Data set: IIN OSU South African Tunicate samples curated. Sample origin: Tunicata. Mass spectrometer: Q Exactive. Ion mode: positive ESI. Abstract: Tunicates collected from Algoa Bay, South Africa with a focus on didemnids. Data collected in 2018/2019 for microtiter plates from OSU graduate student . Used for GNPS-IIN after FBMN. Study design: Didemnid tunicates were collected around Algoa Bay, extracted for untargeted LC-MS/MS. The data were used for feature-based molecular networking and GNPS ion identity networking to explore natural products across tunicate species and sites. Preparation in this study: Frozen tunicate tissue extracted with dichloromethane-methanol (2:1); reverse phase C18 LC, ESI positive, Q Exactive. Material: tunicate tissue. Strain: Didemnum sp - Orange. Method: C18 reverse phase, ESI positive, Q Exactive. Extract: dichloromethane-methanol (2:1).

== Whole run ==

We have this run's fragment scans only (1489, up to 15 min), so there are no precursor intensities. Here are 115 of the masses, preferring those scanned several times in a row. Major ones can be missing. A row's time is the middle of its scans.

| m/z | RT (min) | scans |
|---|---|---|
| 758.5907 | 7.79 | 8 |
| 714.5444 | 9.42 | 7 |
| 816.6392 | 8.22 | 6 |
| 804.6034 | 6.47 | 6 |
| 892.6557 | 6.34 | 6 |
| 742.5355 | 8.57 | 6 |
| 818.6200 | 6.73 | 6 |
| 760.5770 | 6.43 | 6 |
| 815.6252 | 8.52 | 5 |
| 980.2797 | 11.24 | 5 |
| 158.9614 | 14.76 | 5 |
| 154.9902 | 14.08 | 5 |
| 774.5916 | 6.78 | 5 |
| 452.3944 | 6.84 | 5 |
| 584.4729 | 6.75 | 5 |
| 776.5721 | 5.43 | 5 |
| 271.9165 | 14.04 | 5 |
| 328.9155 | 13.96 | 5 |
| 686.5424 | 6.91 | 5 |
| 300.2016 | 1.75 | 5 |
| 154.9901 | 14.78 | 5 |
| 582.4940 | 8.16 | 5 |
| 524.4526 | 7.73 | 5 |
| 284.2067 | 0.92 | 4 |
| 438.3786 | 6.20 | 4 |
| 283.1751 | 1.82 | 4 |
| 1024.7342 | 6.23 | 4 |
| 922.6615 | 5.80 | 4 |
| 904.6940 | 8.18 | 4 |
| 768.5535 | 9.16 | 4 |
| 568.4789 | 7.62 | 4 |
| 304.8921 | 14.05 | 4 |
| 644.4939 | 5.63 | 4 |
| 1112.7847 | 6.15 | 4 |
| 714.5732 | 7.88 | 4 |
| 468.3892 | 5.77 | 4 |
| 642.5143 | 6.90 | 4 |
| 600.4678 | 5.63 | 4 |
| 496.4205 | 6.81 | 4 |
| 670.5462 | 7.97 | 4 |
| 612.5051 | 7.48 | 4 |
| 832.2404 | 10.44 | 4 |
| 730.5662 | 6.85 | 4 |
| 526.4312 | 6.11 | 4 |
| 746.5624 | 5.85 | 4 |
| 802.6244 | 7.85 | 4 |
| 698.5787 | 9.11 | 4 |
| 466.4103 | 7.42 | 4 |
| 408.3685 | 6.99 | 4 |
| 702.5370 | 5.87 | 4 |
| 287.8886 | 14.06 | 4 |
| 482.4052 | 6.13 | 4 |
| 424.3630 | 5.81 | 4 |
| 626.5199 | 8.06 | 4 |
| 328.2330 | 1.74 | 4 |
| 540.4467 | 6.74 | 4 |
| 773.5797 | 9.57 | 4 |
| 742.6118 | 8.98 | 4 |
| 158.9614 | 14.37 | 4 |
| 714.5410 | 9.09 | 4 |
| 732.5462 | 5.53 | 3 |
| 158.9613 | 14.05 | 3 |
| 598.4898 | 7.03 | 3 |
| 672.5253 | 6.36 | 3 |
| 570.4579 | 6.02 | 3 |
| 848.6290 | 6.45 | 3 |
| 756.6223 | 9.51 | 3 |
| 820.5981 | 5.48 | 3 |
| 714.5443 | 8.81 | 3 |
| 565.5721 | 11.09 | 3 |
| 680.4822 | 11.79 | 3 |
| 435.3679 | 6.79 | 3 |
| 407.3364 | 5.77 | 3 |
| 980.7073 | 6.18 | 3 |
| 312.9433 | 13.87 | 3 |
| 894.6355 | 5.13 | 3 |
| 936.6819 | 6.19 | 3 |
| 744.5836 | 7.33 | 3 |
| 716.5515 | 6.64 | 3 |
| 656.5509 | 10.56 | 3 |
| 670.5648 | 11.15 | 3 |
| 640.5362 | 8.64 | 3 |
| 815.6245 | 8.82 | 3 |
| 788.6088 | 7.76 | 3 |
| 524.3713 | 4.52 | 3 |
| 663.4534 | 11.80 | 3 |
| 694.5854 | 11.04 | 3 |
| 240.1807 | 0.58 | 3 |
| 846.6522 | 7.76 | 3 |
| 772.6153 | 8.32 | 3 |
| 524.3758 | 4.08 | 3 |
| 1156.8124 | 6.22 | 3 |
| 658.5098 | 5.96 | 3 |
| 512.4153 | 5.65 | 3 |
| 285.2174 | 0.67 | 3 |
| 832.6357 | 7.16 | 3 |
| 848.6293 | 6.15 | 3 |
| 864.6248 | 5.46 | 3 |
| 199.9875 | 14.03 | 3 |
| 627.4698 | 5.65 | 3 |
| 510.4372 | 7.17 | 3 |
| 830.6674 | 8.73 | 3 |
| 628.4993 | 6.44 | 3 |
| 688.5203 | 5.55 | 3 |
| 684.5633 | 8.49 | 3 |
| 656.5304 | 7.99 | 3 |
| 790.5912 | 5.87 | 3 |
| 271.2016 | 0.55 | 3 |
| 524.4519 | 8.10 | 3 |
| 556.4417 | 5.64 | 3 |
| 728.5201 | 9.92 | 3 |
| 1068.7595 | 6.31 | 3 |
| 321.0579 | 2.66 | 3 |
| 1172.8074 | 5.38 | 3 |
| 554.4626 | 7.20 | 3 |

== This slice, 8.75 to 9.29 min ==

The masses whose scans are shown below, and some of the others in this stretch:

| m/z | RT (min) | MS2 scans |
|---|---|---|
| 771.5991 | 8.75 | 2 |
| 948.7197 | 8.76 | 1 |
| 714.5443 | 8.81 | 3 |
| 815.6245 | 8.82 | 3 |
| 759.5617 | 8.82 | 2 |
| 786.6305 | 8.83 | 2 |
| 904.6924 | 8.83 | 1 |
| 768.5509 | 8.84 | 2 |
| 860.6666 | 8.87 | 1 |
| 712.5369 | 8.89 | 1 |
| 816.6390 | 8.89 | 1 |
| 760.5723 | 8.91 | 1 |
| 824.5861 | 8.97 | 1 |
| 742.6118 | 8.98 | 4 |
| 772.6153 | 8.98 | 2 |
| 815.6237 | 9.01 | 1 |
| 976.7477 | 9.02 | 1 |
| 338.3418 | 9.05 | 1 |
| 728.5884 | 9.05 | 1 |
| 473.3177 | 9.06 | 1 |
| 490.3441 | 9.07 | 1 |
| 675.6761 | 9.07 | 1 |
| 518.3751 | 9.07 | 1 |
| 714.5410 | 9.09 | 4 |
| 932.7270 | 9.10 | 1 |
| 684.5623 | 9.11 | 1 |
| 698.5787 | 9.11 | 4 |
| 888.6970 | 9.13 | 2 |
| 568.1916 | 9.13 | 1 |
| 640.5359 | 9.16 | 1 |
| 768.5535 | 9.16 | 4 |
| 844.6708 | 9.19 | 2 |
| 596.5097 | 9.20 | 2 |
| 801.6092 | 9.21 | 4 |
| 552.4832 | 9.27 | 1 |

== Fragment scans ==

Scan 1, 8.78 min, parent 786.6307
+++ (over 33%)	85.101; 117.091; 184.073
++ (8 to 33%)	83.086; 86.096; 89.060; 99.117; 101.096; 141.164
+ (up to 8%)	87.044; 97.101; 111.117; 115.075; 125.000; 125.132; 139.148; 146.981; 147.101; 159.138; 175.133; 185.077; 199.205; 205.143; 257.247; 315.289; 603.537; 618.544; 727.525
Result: By mass alone: 141.164 C10H21+, 117.091 C6H13O2+, 115.075 C6H11O2+, 111.117 C8H15+, 101.096 C6H13O+, 99.117 C7H15+, 97.101 C7H13+, 89.060 C4H9O2+, 86.096 C5H12N+, 85.101 C6H13+, 83.086 C6H11+.

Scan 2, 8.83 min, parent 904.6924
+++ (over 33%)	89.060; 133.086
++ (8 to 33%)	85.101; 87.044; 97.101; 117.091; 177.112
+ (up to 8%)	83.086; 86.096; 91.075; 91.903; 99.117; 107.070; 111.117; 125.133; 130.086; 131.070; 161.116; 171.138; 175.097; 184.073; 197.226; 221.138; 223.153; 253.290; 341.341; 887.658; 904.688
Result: C46H98NO15+; most likely C46H94O15 as [M+NH4]+. No structure assigned.
Annotated peaks: 904.688: precursor; 341.341: C22H45O2+; 117.091: C6H13O2+; 111.117: C8H15+; 97.101: C7H13+; 89.060: C4H9O2+; 87.044: C4H7O2+; 85.101: C6H13+; 83.086: C6H11+
Structure candidates for C46H94O15 [M+NH4]+, most likely first: CCCCCCCCCCCCCCCCCCOCCOCCOCCOCCOCCOCCOCCOCCOCCOCCOCCOCCOCCOCCO 0.48; other 0.52

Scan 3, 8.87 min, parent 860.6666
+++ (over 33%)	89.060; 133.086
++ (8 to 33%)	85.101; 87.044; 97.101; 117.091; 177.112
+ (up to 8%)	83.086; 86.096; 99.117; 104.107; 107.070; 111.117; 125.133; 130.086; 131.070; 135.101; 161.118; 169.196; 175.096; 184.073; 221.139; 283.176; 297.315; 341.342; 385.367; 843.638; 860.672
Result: [M+NH4]+ of C44H90O14; a weak lead is CCCCCCCCCCCCCCCCCCOCCOCCOCCOCCOCCOCCOCCOCCOCCOCCOCCOCCOCCO or something close to it.
Annotated peaks: 860.672: precursor; 341.342: C22H45O2+; 117.091: C6H13O2+; 111.117: C8H15+; 97.101: C7H13+; 89.060: C4H9O2+; 87.044: C4H7O2+; 85.101: C6H13+; 83.086: C6H11+

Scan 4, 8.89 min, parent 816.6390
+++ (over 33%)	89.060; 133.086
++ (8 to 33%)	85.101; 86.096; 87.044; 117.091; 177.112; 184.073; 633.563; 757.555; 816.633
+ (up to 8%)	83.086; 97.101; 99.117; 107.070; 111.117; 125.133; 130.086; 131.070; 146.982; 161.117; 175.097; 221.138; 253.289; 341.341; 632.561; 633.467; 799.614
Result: C42H90NO13+; most likely C42H86O13 as [M+NH4]+. No structure assigned. Class: Organooxygen compounds.
Annotated peaks: 816.633: precursor; 117.091: C6H13O2+; 111.117: C8H15+; 97.101: C7H13+; 89.060: C4H9O2+; 87.044: C4H7O2+; 85.101: C6H13+; 83.086: C6H11+

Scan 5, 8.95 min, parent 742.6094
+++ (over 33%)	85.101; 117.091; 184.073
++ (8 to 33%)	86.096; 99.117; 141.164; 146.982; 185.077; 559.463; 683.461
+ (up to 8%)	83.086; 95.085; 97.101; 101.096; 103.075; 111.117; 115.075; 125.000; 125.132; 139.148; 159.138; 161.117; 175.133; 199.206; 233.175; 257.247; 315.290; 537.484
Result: By mass alone: 141.164 C10H21+, 117.091 C6H13O2+, 101.096 C6H13O+, 99.117 C7H15+, 97.101 C7H13+, 86.096 C5H12N+, 85.101 C6H13+, 83.086 C6H11+.

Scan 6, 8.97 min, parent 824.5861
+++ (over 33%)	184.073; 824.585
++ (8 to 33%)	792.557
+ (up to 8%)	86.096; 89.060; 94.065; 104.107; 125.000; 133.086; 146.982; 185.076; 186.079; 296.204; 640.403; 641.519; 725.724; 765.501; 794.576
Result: Mass differences fit CH2O to 794.576. By mass alone: 86.096 C5H12N+.

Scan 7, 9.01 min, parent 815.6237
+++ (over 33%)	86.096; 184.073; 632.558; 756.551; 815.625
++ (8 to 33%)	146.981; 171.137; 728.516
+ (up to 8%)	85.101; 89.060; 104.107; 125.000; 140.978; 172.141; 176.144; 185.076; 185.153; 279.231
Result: C43H89N2NaO8P+; most likely C43H89N2O8P as [M+Na]+. No structure assigned. Class: Sphingolipids.
Annotated peaks: 815.625: precursor; 756.551: C40H80NNaO8P+ (C3H9N lost); 632.558: C38H75NNaO4+ (C5H14NO4P lost); 185.153: C11H21O2+; 171.137: C10H19O2+; 146.981: C2H5NaO4P+; 86.096: C5H12N+

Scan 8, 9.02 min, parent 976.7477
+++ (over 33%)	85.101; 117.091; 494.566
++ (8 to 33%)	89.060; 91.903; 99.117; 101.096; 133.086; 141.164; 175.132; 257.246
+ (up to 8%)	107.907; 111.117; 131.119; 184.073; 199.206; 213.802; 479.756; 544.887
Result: By mass alone: 141.164 C10H21+, 111.117 C8H15+, 101.096 C6H13O+, 99.117 C7H15+, 89.060 C4H9O2+, 85.101 C6H13+.

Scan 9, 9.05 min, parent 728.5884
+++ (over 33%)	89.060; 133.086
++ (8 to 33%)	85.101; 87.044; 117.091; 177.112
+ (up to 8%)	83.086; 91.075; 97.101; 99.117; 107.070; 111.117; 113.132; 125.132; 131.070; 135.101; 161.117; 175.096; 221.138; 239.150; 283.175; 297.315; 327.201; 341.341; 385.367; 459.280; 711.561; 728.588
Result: [M+NH4]+ of C38H78O11; a weak lead is CCCCCCCCCCCCCCCCCCOCCOCCOCCOCCOCCOCCOCCOCCOCCOCCO or something close to it. Class: Organooxygen compounds.
Annotated peaks: 728.588: precursor; 711.561: C38H79O11+ (NH3 lost); 341.341: C22H45O2+; 117.091: C6H13O2+; 111.117: C8H15+; 97.101: C7H13+; 87.044: C4H7O2+; 85.101: C6H13+; 83.086: C6H11+

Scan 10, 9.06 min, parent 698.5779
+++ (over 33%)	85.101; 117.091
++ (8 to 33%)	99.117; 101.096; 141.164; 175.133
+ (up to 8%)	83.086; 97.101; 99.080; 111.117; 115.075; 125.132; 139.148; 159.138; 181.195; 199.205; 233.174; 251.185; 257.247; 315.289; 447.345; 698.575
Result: C37H80NO10+; most likely C37H76O10 as [M+NH4]+. No structure assigned.
Annotated peaks: 698.575: precursor; 257.247: C16H33O2+; 233.174: C12H25O4+; 199.205: C13H27O+; 175.133: C9H19O3+; 141.164: C10H21+; 139.148: C10H19+; 117.091: C6H13O2+; 115.075: C6H11O2+; 111.117: C8H15+; 101.096: C6H13O+; 99.117: C7H15+; 97.101: C7H13+; 85.101: C6H13+; 83.086: C6H11+
Structure candidates for C37H76O10 [M+NH4]+, most likely first: CCCCCCCCCCOCC(C)OCC(C)OCC(C)OCC(C)OCC(C)OCC(C)OCC(C)OCC(C)OCC(C)O (in silico) 0.19; other 0.81

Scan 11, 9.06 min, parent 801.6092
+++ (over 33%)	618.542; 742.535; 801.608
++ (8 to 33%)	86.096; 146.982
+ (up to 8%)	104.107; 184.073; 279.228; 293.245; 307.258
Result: C42H87N2NaO8P+; most likely C42H87N2O8P as [M+Na]+. No structure assigned.
Annotated peaks: 801.608: precursor; 742.535: C39H78NNaO8P+ (C3H9N lost); 146.982: C2H5NaO4P+; 86.096: C5H12N+

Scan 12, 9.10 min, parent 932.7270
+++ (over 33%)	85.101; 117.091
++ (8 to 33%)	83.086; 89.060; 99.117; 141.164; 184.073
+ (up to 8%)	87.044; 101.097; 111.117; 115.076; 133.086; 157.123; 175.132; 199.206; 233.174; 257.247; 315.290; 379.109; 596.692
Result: By mass alone: 141.164 C10H21+, 117.091 C6H13O2+, 111.117 C8H15+, 101.097 C6H13O+, 99.117 C7H15+, 89.060 C4H9O2+, 87.044 C4H7O2+, 85.101 C6H13+, 83.086 C6H11+.

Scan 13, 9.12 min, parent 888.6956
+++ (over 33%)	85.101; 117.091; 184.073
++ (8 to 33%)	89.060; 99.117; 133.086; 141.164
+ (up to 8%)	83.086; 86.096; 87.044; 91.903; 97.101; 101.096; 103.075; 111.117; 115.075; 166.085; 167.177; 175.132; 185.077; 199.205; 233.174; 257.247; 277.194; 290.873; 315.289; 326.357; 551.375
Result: By mass alone: 141.164 C10H21+, 117.091 C6H13O2+, 101.096 C6H13O+, 99.117 C7H15+, 97.101 C7H13+, 89.060 C4H9O2+, 86.096 C5H12N+, 85.101 C6H13+, 83.086 C6H11+.

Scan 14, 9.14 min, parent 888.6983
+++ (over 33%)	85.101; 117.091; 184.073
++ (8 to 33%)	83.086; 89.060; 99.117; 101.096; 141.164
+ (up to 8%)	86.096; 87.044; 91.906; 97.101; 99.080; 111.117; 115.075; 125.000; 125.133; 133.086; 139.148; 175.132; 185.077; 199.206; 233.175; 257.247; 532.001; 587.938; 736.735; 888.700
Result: By mass alone: 141.164 C10H21+, 101.096 C6H13O+, 99.117 C7H15+, 97.101 C7H13+, 89.060 C4H9O2+, 86.096 C5H12N+, 85.101 C6H13+, 83.086 C6H11+.

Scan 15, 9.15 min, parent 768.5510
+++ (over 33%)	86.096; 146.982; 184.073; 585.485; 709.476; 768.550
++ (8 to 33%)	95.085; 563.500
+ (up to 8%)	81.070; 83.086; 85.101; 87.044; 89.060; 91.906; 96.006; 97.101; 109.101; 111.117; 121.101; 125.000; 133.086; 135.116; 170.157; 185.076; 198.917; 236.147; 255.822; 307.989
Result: C41H80NNaO8P+; most likely C41H80NO8P as [M+Na]+. No structure assigned. Class: Glycerophospholipids.
Annotated peaks: 768.550: precursor; 709.476: C38H71NaO8P+ (C3H9N lost); 563.500: C34H68NaO4+; 146.982: C2H5NaO4P+; 135.116: C10H15+; 109.101: C8H13+; 95.085: C7H11+; 86.096: C5H12N+; 85.101: C6H13+; 83.086: C6H11+; 81.070: C6H9+

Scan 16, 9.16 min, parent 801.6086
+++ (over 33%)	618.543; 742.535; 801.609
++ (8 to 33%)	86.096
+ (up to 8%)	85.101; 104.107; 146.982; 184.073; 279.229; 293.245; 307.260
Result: C42H87N2NaO8P+; most likely C42H87N2O8P as [M+Na]+. No structure assigned.
Annotated peaks: 801.609: precursor; 742.535: C39H78NNaO8P+ (C3H9N lost); 146.982: C2H5NaO4P+; 86.096: C5H12N+

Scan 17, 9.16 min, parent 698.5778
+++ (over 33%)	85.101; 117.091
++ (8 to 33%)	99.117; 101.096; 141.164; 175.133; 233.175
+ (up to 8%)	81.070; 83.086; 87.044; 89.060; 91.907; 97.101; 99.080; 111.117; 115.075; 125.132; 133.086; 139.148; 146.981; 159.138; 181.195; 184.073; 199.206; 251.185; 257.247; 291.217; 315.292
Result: C37H80NO10+; most likely C37H76O10 as [M+NH4]+. No structure assigned.
Annotated peaks: 257.247: C16H33O2+; 233.175: C12H25O4+; 199.206: C13H27O+; 175.133: C9H19O3+; 141.164: C10H21+; 117.091: C6H13O2+; 115.075: C6H11O2+; 101.096: C6H13O+; 99.117: C7H15+; 99.080: C6H11O+; 97.101: C7H13+; 85.101: C6H13+; 83.086: C6H11+
Structure candidates for C37H76O10 [M+NH4]+, most likely first: CCCCCCCCCCOCC(C)OCC(C)OCC(C)OCC(C)OCC(C)OCC(C)OCC(C)OCC(C)OCC(C)O (in silico) 0.19; other 0.81

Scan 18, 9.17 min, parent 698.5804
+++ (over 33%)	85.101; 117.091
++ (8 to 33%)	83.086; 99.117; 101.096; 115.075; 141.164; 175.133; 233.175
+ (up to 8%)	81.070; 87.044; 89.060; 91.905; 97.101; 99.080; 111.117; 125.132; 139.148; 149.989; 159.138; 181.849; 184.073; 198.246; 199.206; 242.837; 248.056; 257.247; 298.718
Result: C37H80NO10+; most likely C37H76O10 as [M+NH4]+. No structure assigned.
Annotated peaks: 257.247: C16H33O2+; 233.175: C12H25O4+; 199.206: C13H27O+; 175.133: C9H19O3+; 141.164: C10H21+; 117.091: C6H13O2+; 115.075: C6H11O2+; 111.117: C8H15+; 101.096: C6H13O+; 99.117: C7H15+; 97.101: C7H13+; 85.101: C6H13+; 83.086: C6H11+
Structure candidates for C37H76O10 [M+NH4]+, most likely first: CCCCCCCCCCOCC(C)OCC(C)OCC(C)OCC(C)OCC(C)OCC(C)OCC(C)OCC(C)OCC(C)O (in silico) 0.19; other 0.81

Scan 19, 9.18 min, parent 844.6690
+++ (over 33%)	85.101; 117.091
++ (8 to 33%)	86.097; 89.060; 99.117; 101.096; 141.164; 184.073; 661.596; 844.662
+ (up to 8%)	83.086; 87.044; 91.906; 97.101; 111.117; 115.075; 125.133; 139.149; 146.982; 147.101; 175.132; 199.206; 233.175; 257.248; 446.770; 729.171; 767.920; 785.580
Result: By mass alone: 141.164 C10H21+, 117.091 C6H13O2+, 115.075 C6H11O2+, 101.096 C6H13O+, 99.117 C7H15+, 97.101 C7H13+, 89.060 C4H9O2+, 87.044 C4H7O2+, 86.097 C5H12N+, 85.101 C6H13+, 83.086 C6H11+.

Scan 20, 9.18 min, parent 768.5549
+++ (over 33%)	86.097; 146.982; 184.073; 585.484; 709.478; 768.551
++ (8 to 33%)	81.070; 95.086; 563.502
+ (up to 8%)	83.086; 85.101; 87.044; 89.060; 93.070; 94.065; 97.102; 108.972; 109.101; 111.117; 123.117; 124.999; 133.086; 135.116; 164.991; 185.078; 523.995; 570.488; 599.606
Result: The ion is C43H79NO8P+. Class: Glycerophospholipids.
Annotated peaks: 768.551: precursor; 709.478: C40H70O8P+ (C3H9N lost); 570.488: C37H64NO3+ (C6H15O5P lost); 563.502: C36H67O4+; 184.073: C5H15NO4P+; 124.999: C2H6O4P+; 109.101: C8H13+; 95.086: C7H11+; 86.097: C5H12N+; 85.101: C6H13+; 83.086: C6H11+; 81.070: C6H9+

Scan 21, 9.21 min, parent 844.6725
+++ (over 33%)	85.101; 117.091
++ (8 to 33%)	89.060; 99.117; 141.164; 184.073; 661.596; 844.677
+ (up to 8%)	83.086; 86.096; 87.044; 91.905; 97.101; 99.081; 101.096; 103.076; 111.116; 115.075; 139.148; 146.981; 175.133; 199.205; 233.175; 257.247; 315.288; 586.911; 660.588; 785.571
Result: Best ion formula, uncertain: C44H94NO13+. The call may need more than this one scan.
Annotated peaks: 844.677: precursor; 661.596: C39H81O7+ (C5H13NO6 lost); 257.247: C16H33O2+; 233.175: C12H25O4+; 199.205: C13H27O+; 175.133: C9H19O3+; 141.164: C10H21+; 139.148: C10H19+; 117.091: C6H13O2+; 101.096: C6H13O+; 99.117: C7H15+; 97.101: C7H13+; 85.101: C6H13+; 83.086: C6H11+

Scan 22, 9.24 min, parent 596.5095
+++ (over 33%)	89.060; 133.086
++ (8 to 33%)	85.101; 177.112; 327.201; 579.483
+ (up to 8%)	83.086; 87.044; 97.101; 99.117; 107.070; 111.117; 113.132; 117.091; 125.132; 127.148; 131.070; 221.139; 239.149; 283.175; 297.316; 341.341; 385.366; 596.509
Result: C32H70NO8+; most likely C32H66O8 as [M+NH4]+. No structure assigned.
Annotated peaks: 596.509: precursor; 579.483: C32H67O8+ (NH3 lost); 327.201: C14H31O8+; 117.091: C6H13O2+; 111.117: C8H15+; 97.101: C7H13+; 87.044: C4H7O2+; 85.101: C6H13+; 83.086: C6H11+
Structure candidates for C32H66O8 [M+NH4]+, most likely first: CCCCCCCCCCCCCCCCCCOCCOCCOCCOCCOCCOCCOCCO 0.51; other 0.49

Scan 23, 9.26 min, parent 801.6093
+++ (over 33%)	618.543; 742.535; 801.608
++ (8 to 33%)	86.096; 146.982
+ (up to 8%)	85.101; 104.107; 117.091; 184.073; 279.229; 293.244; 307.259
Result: C42H87N2NaO8P+; most likely C42H87N2O8P as [M+Na]+. No structure assigned. Class: Sphingolipids.
Annotated peaks: 801.608: precursor; 742.535: C39H78NNaO8P+ (C3H9N lost); 279.229: C16H32NaO2+; 146.982: C2H5NaO4P+; 86.096: C5H12N+

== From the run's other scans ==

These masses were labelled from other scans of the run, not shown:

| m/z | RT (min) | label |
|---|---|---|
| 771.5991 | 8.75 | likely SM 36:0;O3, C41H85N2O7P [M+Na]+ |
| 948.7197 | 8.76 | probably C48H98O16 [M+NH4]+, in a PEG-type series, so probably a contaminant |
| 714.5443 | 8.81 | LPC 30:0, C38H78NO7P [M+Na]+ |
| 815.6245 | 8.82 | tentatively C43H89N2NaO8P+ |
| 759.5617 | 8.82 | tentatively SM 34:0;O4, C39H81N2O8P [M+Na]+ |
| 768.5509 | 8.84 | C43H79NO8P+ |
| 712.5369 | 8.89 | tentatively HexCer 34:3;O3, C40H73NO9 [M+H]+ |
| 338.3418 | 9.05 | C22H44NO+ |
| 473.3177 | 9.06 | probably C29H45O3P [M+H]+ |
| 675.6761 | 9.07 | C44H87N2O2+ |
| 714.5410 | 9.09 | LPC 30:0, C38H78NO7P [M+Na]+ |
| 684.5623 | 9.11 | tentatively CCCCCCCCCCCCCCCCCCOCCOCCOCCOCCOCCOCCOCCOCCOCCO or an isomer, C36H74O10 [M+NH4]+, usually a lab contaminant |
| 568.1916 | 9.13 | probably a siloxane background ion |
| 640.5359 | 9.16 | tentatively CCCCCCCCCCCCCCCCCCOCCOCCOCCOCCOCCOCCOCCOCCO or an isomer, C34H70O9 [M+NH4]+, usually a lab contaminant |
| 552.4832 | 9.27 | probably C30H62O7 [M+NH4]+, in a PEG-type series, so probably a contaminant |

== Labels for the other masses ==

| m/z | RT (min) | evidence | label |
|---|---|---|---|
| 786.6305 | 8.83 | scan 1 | unassigned |
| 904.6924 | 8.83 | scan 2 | probably C46H94O15 [M+NH4]+, in a PEG-type series, so probably a contaminant |
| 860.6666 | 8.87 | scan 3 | tentatively CCCCCCCCCCCCCCCCCCOCCOCCOCCOCCOCCOCCOCCOCCOCCOCCOCCOCCOCCO or an isomer, C44H90O14 [M+NH4]+, usually a lab contaminant |
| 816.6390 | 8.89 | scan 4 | probably C42H86O13 [M+NH4]+, in a PEG-type series, so probably a contaminant |
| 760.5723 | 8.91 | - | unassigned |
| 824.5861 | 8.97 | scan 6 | unassigned |
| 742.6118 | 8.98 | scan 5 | unassigned |
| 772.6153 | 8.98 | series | probably a PEG-type polymer or detergent, one of a series 44.026 Da apart in neutral mass |
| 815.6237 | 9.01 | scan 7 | probably C43H89N2O8P [M+Na]+ |
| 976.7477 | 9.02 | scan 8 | unassigned |
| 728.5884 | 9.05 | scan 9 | tentatively CCCCCCCCCCCCCCCCCCOCCOCCOCCOCCOCCOCCOCCOCCOCCOCCO or an isomer, C38H78O11 [M+NH4]+, usually a lab contaminant |
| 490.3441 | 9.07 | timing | probably [M+NH4]+ of the molecule that gives 473.3177 (C29H45O3P) |
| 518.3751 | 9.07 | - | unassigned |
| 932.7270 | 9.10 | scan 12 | unassigned |
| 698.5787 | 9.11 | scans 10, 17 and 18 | probably C37H76O10 [M+NH4]+ |
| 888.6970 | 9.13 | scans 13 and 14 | unassigned |
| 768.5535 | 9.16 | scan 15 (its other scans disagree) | probably C41H80NO8P [M+Na]+ |
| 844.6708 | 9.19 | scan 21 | tentatively C44H94NO13+ |
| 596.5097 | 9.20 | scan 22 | probably C32H66O8 [M+NH4]+, in a PEG-type series, so probably a contaminant |
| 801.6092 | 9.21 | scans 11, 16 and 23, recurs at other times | probably C42H87N2O8P [M+Na]+ (perhaps background, or a peak's tail) |

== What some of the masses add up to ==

- At 9.06 min, 2 masses probably come from one molecule, C29H45O3P: 473.3177 [M+H]+ and 490.3441 [M+NH4]+.